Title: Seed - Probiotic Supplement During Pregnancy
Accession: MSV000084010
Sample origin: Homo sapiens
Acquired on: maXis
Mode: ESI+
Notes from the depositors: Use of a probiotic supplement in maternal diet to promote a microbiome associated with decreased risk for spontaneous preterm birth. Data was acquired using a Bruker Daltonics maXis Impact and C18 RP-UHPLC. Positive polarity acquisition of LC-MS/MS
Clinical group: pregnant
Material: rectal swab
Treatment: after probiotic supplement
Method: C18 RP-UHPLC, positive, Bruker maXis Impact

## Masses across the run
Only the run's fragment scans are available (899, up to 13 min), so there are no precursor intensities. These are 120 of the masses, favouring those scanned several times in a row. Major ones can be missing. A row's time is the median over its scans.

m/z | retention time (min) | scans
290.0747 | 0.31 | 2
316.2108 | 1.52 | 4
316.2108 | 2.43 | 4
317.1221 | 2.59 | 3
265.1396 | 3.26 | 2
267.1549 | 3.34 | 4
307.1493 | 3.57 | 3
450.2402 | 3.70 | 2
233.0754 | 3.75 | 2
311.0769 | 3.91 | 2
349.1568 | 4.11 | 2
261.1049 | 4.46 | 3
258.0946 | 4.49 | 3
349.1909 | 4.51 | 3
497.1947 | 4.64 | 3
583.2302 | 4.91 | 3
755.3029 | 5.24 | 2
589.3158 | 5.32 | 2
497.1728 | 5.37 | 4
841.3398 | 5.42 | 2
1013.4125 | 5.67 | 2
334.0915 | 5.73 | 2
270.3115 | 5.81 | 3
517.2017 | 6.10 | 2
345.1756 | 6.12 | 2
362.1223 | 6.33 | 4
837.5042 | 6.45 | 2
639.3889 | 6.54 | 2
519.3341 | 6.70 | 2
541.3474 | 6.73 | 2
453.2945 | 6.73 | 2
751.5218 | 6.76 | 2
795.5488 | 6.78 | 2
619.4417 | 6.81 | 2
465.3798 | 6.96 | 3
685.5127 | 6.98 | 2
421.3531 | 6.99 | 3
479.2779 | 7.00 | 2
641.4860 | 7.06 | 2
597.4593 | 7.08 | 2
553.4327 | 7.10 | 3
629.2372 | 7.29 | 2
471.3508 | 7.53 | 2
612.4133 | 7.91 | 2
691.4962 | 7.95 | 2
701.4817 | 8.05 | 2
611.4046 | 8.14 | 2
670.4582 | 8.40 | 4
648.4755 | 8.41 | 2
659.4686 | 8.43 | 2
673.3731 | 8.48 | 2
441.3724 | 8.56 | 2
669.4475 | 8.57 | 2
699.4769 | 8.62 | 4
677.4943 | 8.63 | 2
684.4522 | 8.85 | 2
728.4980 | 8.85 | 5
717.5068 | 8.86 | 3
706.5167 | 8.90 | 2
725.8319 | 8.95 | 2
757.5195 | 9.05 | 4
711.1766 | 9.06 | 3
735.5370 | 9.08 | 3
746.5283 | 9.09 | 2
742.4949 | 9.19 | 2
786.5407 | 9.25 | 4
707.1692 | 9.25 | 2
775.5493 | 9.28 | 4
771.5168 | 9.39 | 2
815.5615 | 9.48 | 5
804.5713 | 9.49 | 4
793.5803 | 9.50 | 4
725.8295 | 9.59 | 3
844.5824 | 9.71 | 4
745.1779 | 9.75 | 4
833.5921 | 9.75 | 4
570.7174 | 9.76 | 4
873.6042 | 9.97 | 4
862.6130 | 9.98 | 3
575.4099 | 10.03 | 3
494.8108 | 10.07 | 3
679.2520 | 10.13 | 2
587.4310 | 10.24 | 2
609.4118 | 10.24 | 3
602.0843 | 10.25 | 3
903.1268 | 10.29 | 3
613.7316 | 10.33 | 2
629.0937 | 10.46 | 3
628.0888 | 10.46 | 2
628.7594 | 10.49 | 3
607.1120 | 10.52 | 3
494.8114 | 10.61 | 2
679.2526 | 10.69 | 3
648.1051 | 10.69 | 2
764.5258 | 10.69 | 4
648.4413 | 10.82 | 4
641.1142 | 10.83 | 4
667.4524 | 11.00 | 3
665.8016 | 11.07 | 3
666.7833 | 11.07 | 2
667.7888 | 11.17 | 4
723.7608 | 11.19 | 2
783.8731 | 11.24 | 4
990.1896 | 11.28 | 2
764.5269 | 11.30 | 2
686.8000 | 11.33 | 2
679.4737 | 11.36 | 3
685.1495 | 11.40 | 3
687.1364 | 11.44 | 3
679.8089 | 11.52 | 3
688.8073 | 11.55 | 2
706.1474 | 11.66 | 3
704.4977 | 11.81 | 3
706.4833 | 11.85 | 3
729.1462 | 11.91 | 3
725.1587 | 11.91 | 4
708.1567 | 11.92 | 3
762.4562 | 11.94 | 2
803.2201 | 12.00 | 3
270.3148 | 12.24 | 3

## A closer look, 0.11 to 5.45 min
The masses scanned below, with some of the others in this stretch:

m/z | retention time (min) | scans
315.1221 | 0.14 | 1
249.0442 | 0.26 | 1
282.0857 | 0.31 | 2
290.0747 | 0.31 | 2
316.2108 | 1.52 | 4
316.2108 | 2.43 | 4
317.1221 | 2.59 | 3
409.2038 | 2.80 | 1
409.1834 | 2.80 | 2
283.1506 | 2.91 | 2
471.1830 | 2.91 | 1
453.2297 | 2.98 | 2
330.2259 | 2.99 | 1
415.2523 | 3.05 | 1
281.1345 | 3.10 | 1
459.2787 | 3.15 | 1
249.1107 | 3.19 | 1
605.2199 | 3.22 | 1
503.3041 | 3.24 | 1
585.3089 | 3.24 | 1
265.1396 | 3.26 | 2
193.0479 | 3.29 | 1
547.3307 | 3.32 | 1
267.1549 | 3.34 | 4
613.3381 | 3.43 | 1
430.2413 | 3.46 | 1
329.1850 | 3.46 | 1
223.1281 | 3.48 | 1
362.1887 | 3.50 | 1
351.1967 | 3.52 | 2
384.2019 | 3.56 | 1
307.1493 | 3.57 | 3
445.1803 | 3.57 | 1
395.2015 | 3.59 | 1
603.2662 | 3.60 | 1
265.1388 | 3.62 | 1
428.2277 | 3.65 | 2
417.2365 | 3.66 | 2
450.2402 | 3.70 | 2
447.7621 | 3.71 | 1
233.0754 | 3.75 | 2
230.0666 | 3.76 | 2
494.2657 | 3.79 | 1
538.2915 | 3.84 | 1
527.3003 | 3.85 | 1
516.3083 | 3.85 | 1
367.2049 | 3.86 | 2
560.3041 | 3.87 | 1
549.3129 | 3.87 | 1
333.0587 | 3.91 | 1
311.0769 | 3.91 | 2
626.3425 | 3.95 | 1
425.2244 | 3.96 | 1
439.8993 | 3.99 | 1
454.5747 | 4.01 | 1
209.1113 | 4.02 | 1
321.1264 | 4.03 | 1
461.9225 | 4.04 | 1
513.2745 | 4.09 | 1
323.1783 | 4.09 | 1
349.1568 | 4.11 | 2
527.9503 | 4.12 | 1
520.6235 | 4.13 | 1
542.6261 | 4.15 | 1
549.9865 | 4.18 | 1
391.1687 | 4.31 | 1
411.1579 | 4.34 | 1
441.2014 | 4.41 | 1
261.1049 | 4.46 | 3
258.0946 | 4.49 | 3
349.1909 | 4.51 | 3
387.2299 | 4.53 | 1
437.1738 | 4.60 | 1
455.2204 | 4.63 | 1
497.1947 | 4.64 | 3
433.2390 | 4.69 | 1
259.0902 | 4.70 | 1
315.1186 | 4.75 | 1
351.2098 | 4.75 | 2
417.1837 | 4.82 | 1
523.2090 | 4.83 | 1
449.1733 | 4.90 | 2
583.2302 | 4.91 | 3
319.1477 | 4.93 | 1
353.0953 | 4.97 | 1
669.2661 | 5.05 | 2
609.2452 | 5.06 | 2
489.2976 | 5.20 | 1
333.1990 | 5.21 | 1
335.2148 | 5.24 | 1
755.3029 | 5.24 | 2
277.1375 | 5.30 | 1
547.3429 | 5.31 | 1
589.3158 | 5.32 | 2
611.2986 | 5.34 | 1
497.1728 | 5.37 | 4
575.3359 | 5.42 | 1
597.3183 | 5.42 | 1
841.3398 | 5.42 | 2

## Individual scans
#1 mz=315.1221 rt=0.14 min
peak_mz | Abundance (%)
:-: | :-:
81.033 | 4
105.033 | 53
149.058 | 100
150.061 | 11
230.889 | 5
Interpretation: Ion formula probably C18H19O5+. A better scan would help confirm this. Much of the strong signal is not assigned to this ion.

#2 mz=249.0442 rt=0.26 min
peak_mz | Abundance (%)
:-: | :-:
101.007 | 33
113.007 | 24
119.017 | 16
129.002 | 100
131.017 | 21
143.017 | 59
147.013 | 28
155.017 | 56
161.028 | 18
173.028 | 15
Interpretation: Tentative formulas, best first: C10H9N4O2S+, score 0.69. The first would be C10H8N4O2S as [M+H]+. If C10H9N4O2S+: peaks explained: 155.017 C7H7O2S+, 143.017 C6H7O2S+, 129.002 C5H5O2S+, 113.007 C5H5OS+, 101.007 C4H5OS+. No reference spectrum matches.

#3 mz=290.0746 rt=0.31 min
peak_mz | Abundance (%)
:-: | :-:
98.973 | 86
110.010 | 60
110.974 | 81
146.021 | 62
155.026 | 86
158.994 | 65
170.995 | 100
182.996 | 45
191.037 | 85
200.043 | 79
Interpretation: Mass differences fit C6H12O6 to 110.010. Tentative formulas, best first: C8H20NO6S2+, score 0.10. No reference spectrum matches.

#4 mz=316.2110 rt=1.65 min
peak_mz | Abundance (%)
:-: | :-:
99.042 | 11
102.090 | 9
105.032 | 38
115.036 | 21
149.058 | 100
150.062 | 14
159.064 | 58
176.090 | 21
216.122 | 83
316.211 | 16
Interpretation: [M+H]+ of C16H29NO5; a weak lead is COC(=O)CCC(=O)OCCN1C(C)(C)CC(O)CC1(C)C or something close to it. Confidence 0.52.
Peaks: 316.211: C16H30NO5+ precursor; 216.122: C10H18NO4+; 176.090: C7H14NO4+; 159.064: C7H11O4+; 149.058: C9H9O2+; 105.032: C7H5O+; 102.090: C5H12NO+
Structure candidates for C16H29NO5 [M+H]+, most likely first: 0.41 COC(=O)CCC(=O)OCCN1C(C)(C)CC(O)CC1(C)C; 0.07 C=C(CC(=O)OC)OOCCN1C(C)(C)CC(O)CC1(C)C; 0.05 COC(=O)CCC(=O)OCCN1C(C)(C)CCC(O)C1(C)C; 0.47 none of these

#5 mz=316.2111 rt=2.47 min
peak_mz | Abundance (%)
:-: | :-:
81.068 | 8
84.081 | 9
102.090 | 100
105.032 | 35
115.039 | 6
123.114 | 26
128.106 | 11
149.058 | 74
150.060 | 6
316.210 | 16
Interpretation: Ion C16H30NO5+, likely [M+H]+ of C16H29NO5; structure open. Confidence 0.89. Likely class: Fatty Acyls.
Peaks: 316.210: C16H30NO5+ precursor; 149.058: C9H9O2+; 128.106: C7H14NO+; 115.039: C5H7O3+; 102.090: C5H12NO+; 84.081: C5H10N+
Structure candidates for C16H29NO5 [M+H]+, most likely first: 0.21 COC(=O)CCC(=O)OCCN1C(C)(C)CC(O)CC1(C)C; 0.06 COC(=O)CCC(=O)OC1CC(C)(C)N(CCO)C(C)(C)C1 (in silico); 0.73 none of these

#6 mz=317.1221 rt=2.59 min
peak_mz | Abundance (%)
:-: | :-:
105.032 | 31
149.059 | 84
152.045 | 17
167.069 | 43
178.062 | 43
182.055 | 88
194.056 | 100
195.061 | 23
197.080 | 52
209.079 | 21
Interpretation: Ion C14H21O8+, likely [M+H]+ of C14H20O8; structure open. A better scan would help confirm this. Confidence 0.76.
Peaks: 209.079: C11H13O4+; 197.080: C10H13O4+; 167.069: C9H11O3+; 149.059: C9H9O2+

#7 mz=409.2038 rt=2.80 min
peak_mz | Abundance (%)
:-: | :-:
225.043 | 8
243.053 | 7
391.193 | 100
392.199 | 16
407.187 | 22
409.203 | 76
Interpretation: Mass differences fit H2O to 391.193. Tentative formulas, best first: C26H25N4O+, score 0.33. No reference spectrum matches.

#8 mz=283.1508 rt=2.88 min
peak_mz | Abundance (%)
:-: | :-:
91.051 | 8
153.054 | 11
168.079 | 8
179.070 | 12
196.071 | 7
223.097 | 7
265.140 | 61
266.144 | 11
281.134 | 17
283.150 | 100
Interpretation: Ion formula probably C13H24NaO5+. Confidence 0.71.
Peaks: 283.150: C13H24NaO5+ precursor; 265.140: C13H22NaO4+ (loss of H2O)

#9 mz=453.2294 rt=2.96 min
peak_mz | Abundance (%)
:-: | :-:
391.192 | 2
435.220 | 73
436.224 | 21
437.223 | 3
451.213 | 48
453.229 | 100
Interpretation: Mass differences fit H2O to 435.220. Tentative formulas, best first: C25H34NaO6+, score 0.20. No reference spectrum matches.

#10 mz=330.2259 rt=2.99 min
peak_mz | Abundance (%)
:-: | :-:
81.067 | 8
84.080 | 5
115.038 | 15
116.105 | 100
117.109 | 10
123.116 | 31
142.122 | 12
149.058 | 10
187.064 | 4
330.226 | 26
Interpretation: Ion formula probably C17H32NO5+. A better scan would help confirm this.

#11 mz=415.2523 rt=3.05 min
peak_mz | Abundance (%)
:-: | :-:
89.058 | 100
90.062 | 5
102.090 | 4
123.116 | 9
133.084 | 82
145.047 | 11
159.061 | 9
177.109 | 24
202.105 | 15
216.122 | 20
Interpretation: The ion is C18H39O10+. A better scan would help confirm this. Much of the strong signal is not assigned to this ion.

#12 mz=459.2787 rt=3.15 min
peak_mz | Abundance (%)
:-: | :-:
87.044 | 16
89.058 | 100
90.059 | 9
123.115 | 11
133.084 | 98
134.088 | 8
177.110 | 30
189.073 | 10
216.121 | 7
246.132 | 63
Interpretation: Ion formula probably C20H43O11+. A better scan would help confirm this. Much of the strong signal is not assigned to this ion.

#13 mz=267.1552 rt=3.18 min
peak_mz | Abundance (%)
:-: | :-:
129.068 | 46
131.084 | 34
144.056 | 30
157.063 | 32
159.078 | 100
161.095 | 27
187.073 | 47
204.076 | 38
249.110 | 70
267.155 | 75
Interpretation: Ion formula probably C13H24NaO4+. A better scan would help confirm this.

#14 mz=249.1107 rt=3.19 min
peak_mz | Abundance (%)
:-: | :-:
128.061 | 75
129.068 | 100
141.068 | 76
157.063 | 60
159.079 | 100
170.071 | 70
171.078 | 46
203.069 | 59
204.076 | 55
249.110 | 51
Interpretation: The ion is C14H17O4+. Confidence 1.00.
Peaks: 249.110: C14H17O4+ precursor; 203.069: C12H11O3+ (loss of C2H6O); 159.079: C11H11O+ (loss of C3H6O3); 157.063: C11H9O+ (loss of C3H8O3)

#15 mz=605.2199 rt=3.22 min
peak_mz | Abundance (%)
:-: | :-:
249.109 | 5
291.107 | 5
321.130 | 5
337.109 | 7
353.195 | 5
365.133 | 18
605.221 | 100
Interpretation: [M+Na]+ of C28H38O13; a weak lead is Lyoniresinol 9'-glucoside, COc1cc(C2c3c(cc(OC)c(O)c3OC)CC(CO)C2COC2OC(CO)C(O)C(O)C2O)cc(OC)c1O or something close to it. A better scan would help confirm this. Confidence 0.60.
Peaks: 605.221: C28H38NaO13+ precursor; 249.109: C12H18NaO4+

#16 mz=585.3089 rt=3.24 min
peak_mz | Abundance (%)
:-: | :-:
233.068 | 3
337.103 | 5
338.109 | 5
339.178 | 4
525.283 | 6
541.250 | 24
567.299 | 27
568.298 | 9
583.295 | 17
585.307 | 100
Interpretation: Mass differences fit H2O to 567.299, C2H4O2 to 525.283. No formula scored well. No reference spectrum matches.

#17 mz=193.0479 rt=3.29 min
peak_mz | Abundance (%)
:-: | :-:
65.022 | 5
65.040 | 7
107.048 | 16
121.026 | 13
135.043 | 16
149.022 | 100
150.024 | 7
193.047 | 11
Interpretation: Ion C8H10NaO4+, likely [M+Na]+ of C8H10O4; structure open. Confidence 0.70.
Peaks: 193.047: C8H10NaO4+ precursor; 121.026: C5H6NaO2+ (loss of C3H4O2); 107.048: C5H8NaO+ (loss of C3H2O3); 65.040: C5H5+; 65.022: CH5O3+
Structure candidates for C8H10O4 [M+Na]+, most likely first: 0.12 3,4-dihydroxyphenylglycol, OCC(O)c1ccc(O)c(O)c1; 0.88 none of these

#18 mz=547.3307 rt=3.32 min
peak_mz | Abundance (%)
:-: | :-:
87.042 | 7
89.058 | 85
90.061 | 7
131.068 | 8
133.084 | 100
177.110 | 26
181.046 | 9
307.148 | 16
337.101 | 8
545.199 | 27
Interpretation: Likely dodecaethylene glycol, OCCOCCOCCOCCOCCOCCOCCOCCOCCOCCOCCOCCO (C24H50O13, [M+H]+). A better scan would help confirm this. Confidence 0.77.
Peaks: 337.101: C9H21O13+; 133.084: C6H13O3+ (*CCOCCOCCO); 89.058: C4H9O2+ (*CCOCCO)
Structure candidates for C24H50O13 [M+H]+, most likely first: 0.77 dodecaethylene glycol, OCCOCCOCCOCCOCCOCCOCCOCCOCCOCCOCCOCCO; 0.04 OCCOCCOCCOCCOCCOCCCCOCCOCCOCCOCCOCCOO; 0.19 none of these

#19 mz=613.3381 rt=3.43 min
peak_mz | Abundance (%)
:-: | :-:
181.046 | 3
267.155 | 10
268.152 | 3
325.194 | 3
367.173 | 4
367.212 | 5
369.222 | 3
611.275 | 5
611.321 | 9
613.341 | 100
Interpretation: Tentatively HO-PEG13-OH, OCCOCCOCCOCCOCCOCCOCCOCCOCCOCCOCCOCCOCCO (C26H54O14, [M+Na]+). This ion alone may not settle the call. Confidence 0.61.

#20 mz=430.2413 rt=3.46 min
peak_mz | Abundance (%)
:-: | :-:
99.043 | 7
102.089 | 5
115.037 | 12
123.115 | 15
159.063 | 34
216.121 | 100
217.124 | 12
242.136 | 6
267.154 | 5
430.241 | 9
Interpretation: Ion C21H36NO8+, likely [M+H]+ of C21H35NO8; structure open. A better scan would help confirm this. Confidence 0.74.
Peaks: 430.241: C21H36NO8+ precursor; 242.136: C12H20NO4+; 216.121: C10H18NO4+; 99.043: C5H7O2+
Structure candidates for C21H35NO8 [M+H]+, most likely first: 0.25 COC(=O)CCC(=O)OCCN1C(C)(C)CC(OC(=O)CCC(=O)OC)CC1(C)C; 0.05 CC1(C)CC(OC(=O)CCCC(=O)O)CC(C)(C)N1CCOC(=O)CCCC(=O)O (in silico); 0.70 none of these

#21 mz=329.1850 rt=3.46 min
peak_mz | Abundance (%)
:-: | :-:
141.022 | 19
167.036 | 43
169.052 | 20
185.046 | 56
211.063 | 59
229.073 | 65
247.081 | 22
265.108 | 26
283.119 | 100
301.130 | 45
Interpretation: Reads as metal adduct ion. Confidence 0.59.

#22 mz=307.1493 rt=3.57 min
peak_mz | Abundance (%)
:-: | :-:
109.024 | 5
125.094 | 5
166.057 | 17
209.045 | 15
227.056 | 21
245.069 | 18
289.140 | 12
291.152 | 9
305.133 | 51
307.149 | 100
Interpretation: Ion formula probably C15H24NaO5+. A better scan would help confirm this.

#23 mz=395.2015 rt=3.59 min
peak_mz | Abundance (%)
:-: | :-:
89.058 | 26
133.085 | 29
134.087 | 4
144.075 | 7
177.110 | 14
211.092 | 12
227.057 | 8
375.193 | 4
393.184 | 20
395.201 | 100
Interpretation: [M+Na]+ of C19H32O7; a weak lead is Megastigm-5-en-4-one 9-glucoside, CC1=C(CCC(C)OC2OC(CO)C(O)C(O)C2O)C(C)(C)CCC1=O or something close to it. This ion alone may not settle the call. Confidence 0.51.
Peaks: 395.201: C19H32NaO7+ precursor; 227.057: C10H11O6+; 133.085: C6H13O3+; 89.058: C4H9O2+

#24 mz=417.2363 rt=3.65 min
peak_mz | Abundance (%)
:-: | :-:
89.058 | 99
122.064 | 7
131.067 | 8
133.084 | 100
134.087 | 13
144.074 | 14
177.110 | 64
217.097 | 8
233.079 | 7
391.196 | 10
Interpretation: Probably not a sample metabolite as such: magnesium adduct ion, MgC13H37N4O9+. Confidence 0.59.

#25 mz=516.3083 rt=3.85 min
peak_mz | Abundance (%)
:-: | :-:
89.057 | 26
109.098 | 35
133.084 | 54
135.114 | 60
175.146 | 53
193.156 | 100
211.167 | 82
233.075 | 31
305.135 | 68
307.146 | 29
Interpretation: Ion formula probably C22H46NO12+. This spectrum alone may not be enough to confirm it. Much of the strong signal is not assigned to this ion.

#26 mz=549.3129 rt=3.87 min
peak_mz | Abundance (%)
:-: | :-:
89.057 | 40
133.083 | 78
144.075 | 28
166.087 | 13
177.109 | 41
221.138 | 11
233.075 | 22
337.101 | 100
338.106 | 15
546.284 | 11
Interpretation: Ion formula probably C23H49O14+. A better scan would help confirm this. Much of the strong signal is not assigned to this ion.

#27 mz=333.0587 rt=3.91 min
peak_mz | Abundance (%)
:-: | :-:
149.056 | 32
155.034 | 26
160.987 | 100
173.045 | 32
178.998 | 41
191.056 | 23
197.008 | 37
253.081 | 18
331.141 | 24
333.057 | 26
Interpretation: Tentative formulas, best first: C10H14N4O7P+, score 0.30. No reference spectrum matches.

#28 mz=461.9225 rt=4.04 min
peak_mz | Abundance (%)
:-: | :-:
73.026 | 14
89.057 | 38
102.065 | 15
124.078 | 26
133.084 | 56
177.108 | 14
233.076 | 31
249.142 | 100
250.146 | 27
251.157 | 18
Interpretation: Fragments with one fitting formula: 124.078 C7H10NO+, 102.065 C3H8N3O+. No formula scored well. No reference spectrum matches.

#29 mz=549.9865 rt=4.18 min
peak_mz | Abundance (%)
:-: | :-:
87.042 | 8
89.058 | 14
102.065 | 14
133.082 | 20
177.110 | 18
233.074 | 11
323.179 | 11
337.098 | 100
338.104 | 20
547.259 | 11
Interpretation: Fragments with one fitting formula: 102.065 C3H8N3O+, 89.058 C4H9O2+, 87.042 C4H7O2+. No formula scored well. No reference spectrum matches.

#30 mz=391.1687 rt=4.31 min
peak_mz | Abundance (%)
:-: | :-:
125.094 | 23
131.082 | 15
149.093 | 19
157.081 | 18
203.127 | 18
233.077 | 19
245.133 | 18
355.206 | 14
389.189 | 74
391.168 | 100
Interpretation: No formula scored well. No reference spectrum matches.

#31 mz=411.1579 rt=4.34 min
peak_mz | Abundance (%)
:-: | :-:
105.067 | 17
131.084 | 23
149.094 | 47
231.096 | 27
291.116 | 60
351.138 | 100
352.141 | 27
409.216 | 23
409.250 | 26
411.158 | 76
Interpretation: Mass differences fit C2H4O2 to 351.138, C6H12O6 to 231.096. No formula scored well. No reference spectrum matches.

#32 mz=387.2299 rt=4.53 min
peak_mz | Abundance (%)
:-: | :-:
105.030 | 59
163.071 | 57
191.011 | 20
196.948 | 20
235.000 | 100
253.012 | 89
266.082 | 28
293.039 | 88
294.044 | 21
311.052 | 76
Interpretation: Probably not a sample metabolite as such: calcium adduct ion, CaC18H39N2O2S+. Confidence 0.51.

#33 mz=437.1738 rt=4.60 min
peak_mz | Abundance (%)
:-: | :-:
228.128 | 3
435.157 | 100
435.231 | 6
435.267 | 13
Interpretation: Ion formula probably C20H30NaO9+. Much of the strong signal is not assigned to this ion.

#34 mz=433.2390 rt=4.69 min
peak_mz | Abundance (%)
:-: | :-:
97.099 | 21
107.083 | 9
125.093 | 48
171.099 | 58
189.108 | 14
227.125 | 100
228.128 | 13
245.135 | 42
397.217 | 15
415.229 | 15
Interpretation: Ion formula probably C21H37O9+. A better scan would help confirm this. Much of the strong signal is not assigned to this ion.

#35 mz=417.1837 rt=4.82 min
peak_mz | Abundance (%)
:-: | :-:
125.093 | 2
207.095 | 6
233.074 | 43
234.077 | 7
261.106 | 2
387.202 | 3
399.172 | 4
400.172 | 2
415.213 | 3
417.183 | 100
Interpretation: Tentative formulas, best first: C22H29N2O4S+, score 0.32. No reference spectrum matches.

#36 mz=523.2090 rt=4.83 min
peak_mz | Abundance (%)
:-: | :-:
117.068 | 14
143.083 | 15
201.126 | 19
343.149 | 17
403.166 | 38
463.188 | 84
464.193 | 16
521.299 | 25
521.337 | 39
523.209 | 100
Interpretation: Mass differences fit C2H4O2 to 463.188, C6H12O6 to 343.149. No formula scored well. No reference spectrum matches.

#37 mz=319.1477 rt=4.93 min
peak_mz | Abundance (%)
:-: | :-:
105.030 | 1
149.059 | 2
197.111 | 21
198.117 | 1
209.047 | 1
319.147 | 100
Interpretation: Tentative formulas, best first: C17H20FN2O3+, score 0.58. The first would be C17H19FN2O3 as [M+H]+. If C17H20FN2O3+: assigned ions: 197.111 C10H14FN2O+, 149.059 C9H9O2+, 105.030 C2H5N2O3+. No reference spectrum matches.

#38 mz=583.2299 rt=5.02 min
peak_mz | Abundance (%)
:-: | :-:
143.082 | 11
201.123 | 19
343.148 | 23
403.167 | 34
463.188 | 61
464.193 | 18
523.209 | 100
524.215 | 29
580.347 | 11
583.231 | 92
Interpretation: Ion formula probably C26H40NaO13+. A better scan would help confirm this. Much of the strong signal is not assigned to this ion.

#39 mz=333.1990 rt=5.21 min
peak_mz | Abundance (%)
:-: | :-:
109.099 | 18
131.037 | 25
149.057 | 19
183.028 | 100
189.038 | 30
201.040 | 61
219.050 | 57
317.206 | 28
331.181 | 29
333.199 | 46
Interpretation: No formula scored well. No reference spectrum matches.

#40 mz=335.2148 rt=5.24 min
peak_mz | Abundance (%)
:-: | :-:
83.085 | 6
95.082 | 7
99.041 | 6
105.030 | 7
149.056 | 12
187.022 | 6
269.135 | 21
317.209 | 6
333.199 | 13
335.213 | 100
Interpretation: Fragments with one fitting formula: 83.085 C6H11+. No formula scored well. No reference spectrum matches.

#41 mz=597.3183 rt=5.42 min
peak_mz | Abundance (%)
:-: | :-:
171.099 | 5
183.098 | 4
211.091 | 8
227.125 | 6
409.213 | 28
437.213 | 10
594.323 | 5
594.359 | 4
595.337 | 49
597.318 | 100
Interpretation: Ion formula probably C29H50NaO11+. This ion alone may not settle the call.

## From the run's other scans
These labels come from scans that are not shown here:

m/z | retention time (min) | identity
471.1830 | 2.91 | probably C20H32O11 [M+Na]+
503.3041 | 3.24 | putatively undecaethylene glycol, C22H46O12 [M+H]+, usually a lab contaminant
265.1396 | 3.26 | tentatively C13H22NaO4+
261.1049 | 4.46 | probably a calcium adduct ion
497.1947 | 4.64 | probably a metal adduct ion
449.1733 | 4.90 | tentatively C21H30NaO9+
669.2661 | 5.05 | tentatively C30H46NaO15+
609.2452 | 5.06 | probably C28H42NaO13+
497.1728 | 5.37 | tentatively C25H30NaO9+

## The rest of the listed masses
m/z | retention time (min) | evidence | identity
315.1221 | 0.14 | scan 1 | tentatively C18H19O5+ (the spectrum may be mixed)
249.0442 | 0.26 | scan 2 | not assigned
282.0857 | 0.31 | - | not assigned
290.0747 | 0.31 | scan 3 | not assigned
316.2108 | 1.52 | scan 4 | tentatively COC(=O)CCC(=O)OCCN1C(C)(C)CC(O)CC1(C)C or an isomer, C16H29NO5 [M+H]+, usually a lab contaminant
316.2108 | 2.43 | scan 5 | probably C16H29NO5 [M+H]+
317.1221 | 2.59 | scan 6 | probably C14H20O8 [M+H]+
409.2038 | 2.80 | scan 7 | not assigned
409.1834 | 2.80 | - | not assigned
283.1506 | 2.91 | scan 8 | tentatively C13H24NaO5+
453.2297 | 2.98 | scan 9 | not assigned
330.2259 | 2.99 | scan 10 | tentatively C17H32NO5+
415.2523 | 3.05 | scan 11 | probably C18H39O10+ (the spectrum may be mixed), in a PEG-type series, so probably a contaminant
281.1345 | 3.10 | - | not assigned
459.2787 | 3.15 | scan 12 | tentatively C20H43O11+ (the spectrum may be mixed), in a PEG-type series, so probably a contaminant
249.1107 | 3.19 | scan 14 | C14H17O4+
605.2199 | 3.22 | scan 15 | tentatively Lyoniresinol 9'-glucoside or an isomer, C28H38O13 [M+Na]+
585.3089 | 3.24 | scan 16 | not assigned
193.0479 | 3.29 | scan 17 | probably C8H10O4 [M+Na]+
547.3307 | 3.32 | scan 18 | likely dodecaethylene glycol, C24H50O13 [M+H]+, usually a lab contaminant
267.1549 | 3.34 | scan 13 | tentatively C13H24NaO4+
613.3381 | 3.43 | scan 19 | tentatively HO-PEG13-OH, C26H54O14 [M+Na]+, usually a lab contaminant
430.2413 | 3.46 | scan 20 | probably C21H35NO8 [M+H]+
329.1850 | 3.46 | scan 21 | probably a metal adduct ion, in a PEG-type series, so probably a contaminant
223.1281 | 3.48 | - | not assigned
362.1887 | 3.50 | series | likely an ethoxylated polymer, one of a series with steps of C2H4O
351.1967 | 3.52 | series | likely an ethoxylated polymer, one of a series with steps of C2H4O
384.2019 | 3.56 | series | likely an ethoxylated polymer, one of a series with steps of C2H4O
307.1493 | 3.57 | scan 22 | tentatively C15H24NaO5+
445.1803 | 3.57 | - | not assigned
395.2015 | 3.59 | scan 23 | tentatively Megastigm-5-en-4-one 9-glucoside or an isomer, C19H32O7 [M+Na]+
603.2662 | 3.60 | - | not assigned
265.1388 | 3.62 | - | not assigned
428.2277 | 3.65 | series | likely an ethoxylated polymer, one of a series with steps of C2H4O
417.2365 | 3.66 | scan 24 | probably a magnesium adduct ion, in a PEG-type series, so probably a contaminant
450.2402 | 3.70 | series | likely an ethoxylated polymer, one of a series with steps of C2H4O
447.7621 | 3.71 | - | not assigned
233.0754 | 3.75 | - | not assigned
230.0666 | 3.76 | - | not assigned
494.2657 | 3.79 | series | likely an ethoxylated polymer, one of a series with steps of C2H4O
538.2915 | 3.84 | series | likely an ethoxylated polymer, one of a series with steps of C2H4O
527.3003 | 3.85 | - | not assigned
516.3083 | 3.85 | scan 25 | tentatively C22H46NO12+ (the spectrum may be mixed)
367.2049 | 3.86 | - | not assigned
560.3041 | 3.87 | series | likely an ethoxylated polymer, one of a series with steps of C2H4O
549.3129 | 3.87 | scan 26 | tentatively C23H49O14+ (the spectrum may be mixed)
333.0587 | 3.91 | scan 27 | not assigned
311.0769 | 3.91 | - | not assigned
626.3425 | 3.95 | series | likely an ethoxylated polymer, one of a series with steps of C2H4O
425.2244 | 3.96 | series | likely an ethoxylated polymer, one of a series with steps of C2H4O
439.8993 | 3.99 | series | likely an ethoxylated polymer, one of a series with steps of C2H4O
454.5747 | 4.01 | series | likely an ethoxylated polymer, one of a series with steps of C2H4O
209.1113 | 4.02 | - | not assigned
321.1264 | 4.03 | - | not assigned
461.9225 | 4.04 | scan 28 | not assigned
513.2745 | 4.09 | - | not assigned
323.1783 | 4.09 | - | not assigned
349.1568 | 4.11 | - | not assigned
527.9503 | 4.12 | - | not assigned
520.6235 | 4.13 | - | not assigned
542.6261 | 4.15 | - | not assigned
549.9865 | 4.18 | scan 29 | not assigned
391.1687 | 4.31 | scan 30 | not assigned
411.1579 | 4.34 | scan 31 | not assigned
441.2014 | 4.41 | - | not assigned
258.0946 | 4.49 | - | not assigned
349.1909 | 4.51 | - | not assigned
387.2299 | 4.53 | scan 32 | probably a calcium adduct ion
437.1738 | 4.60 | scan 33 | tentatively C20H30NaO9+ (the spectrum may be mixed)
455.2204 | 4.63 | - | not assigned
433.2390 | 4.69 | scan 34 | tentatively C21H37O9+ (the spectrum may be mixed)
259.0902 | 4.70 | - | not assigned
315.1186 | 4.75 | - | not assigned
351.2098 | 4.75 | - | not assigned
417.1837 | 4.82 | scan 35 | not assigned
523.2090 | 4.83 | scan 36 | not assigned
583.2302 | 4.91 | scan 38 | tentatively C26H40NaO13+ (the spectrum may be mixed)
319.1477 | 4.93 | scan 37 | not assigned
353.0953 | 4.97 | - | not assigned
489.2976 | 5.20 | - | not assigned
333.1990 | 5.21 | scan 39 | not assigned
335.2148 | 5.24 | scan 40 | not assigned
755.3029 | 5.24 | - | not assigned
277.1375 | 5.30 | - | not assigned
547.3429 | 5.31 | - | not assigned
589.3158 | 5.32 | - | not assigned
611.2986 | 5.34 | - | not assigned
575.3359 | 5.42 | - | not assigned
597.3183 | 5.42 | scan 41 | tentatively C29H50NaO11+
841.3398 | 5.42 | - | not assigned